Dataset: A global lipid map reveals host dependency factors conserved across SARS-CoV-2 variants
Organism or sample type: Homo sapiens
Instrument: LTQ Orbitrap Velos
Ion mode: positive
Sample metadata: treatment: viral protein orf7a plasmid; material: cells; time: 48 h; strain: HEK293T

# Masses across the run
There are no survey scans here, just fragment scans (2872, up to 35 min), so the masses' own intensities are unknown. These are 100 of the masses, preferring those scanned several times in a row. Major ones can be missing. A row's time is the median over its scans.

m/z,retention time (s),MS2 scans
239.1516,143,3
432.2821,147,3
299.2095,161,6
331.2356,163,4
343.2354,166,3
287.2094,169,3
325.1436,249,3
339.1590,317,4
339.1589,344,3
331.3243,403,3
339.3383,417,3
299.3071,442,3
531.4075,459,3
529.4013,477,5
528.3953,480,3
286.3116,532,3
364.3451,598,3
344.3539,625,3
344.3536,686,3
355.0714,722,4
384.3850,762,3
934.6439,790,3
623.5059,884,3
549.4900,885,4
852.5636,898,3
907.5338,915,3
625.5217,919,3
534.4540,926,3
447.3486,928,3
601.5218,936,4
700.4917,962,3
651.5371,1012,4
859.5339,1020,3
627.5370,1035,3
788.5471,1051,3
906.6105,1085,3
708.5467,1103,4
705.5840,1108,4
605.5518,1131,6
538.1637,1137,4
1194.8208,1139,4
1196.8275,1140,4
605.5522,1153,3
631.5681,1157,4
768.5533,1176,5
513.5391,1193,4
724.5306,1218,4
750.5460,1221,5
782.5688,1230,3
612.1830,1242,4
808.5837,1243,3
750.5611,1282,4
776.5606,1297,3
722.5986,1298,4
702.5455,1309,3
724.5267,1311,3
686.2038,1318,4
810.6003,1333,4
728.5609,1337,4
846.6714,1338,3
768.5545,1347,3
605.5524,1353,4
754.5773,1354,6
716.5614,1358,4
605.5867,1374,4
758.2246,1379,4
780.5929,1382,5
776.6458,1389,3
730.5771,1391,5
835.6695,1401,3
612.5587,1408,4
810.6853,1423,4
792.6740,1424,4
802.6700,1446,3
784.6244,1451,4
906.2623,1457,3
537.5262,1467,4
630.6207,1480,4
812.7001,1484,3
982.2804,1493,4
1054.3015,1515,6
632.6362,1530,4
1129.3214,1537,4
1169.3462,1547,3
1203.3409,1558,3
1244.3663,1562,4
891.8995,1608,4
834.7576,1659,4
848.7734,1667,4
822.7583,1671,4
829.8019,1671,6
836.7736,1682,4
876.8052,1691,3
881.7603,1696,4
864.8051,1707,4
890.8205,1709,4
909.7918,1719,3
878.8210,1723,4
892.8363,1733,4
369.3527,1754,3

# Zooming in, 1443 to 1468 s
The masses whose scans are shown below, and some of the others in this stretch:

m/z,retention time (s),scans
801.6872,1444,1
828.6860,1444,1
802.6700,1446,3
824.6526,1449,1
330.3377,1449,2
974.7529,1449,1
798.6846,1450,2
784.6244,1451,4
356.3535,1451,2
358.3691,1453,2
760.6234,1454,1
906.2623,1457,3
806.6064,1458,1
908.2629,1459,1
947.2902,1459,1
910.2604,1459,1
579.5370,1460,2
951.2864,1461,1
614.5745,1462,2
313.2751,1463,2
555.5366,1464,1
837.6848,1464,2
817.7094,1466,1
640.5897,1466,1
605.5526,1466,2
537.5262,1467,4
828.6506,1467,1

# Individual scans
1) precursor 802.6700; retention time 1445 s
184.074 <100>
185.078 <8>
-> [M+H]+ of PC O-38:1, C46H92NO7P (rule-based lipid annotation).
Peak assignments: m/z 184.074 C5H15NO4P+

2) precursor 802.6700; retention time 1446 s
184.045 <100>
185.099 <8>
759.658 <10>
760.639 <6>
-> Best ion formula, uncertain: C46H93NO7P+. This scan alone may not settle the call.

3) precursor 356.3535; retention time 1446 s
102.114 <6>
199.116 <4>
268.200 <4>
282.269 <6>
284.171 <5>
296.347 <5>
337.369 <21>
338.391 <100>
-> Best ion formula, uncertain: C22H46NO2+. Some main peaks are unassigned, so the spectrum may be mixed.

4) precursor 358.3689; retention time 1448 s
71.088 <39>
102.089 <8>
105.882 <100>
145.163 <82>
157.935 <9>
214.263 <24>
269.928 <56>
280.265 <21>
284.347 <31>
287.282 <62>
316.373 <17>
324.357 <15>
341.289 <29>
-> Best ion formula, uncertain: C22H48NO2+.

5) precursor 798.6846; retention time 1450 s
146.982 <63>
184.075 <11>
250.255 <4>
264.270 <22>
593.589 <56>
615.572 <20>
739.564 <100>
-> Best ion formula, uncertain: C47H92NO8+. This scan alone may not settle the call.

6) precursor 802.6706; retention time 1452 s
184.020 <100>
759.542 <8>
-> Best ion formula, uncertain: C46H93NO7P+. This scan alone may not settle the call.

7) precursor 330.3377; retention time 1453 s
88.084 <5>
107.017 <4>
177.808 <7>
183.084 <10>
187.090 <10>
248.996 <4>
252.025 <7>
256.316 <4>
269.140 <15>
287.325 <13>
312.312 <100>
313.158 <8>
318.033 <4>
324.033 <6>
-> Best ion formula, uncertain: C20H44NO2+. Some main peaks are unassigned, so the spectrum may be mixed.

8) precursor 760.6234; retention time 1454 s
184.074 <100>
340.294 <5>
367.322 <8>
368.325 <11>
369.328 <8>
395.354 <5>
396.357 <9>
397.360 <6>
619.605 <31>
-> The ion is C43H87NO7P+. Likely class: Glycerophospholipids.
Peak assignments: m/z 184.074 C5H15NO4P+; m/z 367.322 C23H43O3+; m/z 395.354 C25H47O3+; m/z 619.605 C41H79O3+ (loss of C2H8NO4P)

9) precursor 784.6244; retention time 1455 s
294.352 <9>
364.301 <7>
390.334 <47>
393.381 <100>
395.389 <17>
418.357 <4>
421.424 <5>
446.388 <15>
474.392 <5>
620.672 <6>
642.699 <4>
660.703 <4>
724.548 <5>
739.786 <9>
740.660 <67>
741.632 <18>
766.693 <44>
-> Best ion formula, uncertain: C45H87NO7P+. Some main peaks are unassigned, so the spectrum may be mixed.

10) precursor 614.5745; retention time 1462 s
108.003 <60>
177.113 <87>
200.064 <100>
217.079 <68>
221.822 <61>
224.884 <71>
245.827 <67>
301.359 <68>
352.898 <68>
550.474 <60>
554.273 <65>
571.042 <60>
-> Best ion formula, uncertain: C37H76NO5+. This scan alone may not settle the call.

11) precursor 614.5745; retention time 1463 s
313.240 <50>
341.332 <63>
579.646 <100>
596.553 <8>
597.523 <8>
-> Best ion formula, uncertain: C37H76NO5+. Some main peaks are unassigned, so the spectrum may be mixed.

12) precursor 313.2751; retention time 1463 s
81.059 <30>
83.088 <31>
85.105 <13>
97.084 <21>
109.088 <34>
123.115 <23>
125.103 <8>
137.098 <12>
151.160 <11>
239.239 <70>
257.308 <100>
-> Best ion formula, uncertain: C19H37O3+. Some main peaks are unassigned, so the spectrum may be mixed.

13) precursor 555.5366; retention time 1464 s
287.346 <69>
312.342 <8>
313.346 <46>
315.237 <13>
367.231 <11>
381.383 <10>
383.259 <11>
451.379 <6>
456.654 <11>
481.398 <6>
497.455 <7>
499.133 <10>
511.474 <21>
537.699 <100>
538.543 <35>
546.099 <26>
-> Best ion formula, uncertain: C35H71O4+. Another ion of the same compound would help confirm this. Some main peaks are unassigned, so the spectrum may be mixed.

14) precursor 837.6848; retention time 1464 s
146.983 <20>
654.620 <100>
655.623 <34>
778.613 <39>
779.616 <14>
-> Ion C47H95N2NaO6P+, likely [M+Na]+ of C47H95N2O6P; structure open. Likely class: Sphingolipids.
Peak assignments: m/z 146.983 C2H5NaO4P+; m/z 778.613 C44H86NNaO6P+ (loss of C3H9N)

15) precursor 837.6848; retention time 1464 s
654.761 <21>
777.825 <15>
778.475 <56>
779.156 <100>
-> The ion is C47H95N2NaO6P+. This scan alone may not settle the call. Some main peaks are unassigned, so the spectrum may be mixed.

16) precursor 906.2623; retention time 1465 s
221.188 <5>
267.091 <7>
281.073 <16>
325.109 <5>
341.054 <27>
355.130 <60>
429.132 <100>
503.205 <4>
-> Reads as siloxane background ion. This scan alone may not settle the call.

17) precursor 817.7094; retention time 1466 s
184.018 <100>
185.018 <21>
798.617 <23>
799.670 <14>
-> Best ion formula, uncertain: C47H96N2O6P+. What was isolated is the M+2 isotope of that ion.

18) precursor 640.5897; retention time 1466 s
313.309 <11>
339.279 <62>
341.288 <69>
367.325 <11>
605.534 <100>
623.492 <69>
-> Best ion formula, uncertain: C39H78NO5+.

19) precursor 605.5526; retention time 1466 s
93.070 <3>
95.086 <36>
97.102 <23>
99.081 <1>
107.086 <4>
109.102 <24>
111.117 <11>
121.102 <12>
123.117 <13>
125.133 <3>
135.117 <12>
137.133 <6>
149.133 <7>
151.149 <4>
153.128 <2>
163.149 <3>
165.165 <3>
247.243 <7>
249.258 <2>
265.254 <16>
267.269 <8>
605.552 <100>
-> Ion C39H73O4+, likely [M+H-H2O]+ of C39H74O5; structure open. Likely class: Glycerolipids.
Peak assignments: m/z 93.070 C7H9+; m/z 95.086 C7H11+; m/z 97.102 C7H13+; m/z 99.081 C6H11O+; m/z 107.086 C8H11+; m/z 109.102 C8H13+; m/z 111.117 C8H15+; m/z 121.102 C9H13+; m/z 123.117 C9H15+; m/z 125.133 C9H17+; m/z 135.117 C10H15+; m/z 137.133 C10H17+; m/z 149.133 C11H17+; m/z 151.149 C11H19+; m/z 153.128 C10H17O+; m/z 163.149 C12H19+; m/z 165.165 C12H21+; m/z 247.243 C18H31+; m/z 249.258 C18H33+; m/z 265.254 C18H33O+; m/z 267.269 C18H35O+; m/z 605.552 C39H73O4+ precursor

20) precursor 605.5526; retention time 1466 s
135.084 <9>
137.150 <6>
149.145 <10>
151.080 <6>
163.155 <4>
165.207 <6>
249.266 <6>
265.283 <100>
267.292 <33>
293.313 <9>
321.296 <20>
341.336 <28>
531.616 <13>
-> Best ion formula, uncertain: C39H73O4+. This scan alone may not settle the call. Some main peaks are unassigned, so the spectrum may be mixed.

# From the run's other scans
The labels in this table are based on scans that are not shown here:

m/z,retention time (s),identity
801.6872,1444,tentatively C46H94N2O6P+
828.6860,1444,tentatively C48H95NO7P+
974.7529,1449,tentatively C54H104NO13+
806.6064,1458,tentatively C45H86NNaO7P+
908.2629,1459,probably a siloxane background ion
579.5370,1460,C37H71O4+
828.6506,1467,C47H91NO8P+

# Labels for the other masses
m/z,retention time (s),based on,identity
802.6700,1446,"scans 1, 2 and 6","PC O-38:1, C46H92NO7P [M+H]+"
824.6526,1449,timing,probably [M+Na]+ of the molecule that gives 802.6700 (PC O-38:1)
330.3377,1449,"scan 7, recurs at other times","tentatively C20H44NO2+ (the spectrum may be mixed) (perhaps background, or a peak's tail)"
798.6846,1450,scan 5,tentatively C47H92NO8+
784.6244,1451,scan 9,tentatively C45H87NO7P+ (the spectrum may be mixed)
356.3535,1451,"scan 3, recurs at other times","tentatively C22H46NO2+ (the spectrum may be mixed) (perhaps background, or a peak's tail)"
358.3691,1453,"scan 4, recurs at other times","tentatively C22H48NO2+ (perhaps background, or a peak's tail)"
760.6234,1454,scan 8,C43H87NO7P+
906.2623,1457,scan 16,probably a siloxane background ion
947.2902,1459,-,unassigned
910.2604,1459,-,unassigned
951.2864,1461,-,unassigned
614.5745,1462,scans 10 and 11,tentatively C37H76NO5+
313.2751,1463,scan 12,tentatively C19H37O3+ (the spectrum may be mixed)
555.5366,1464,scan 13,tentatively C35H71O4+ (the spectrum may be mixed)
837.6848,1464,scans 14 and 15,probably C47H95N2O6P [M+Na]+
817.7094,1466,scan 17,perhaps an isotope peak of C47H96N2O6P+
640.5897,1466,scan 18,tentatively C39H78NO5+
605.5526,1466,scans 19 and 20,probably C39H74O5 [M+H-H2O]+
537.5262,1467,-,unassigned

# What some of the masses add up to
- At 1446 s, 2 masses probably come from one molecule, PC O-38:1 (C46H92NO7P): 802.6700 [M+H]+ and 824.6526 [M+Na]+.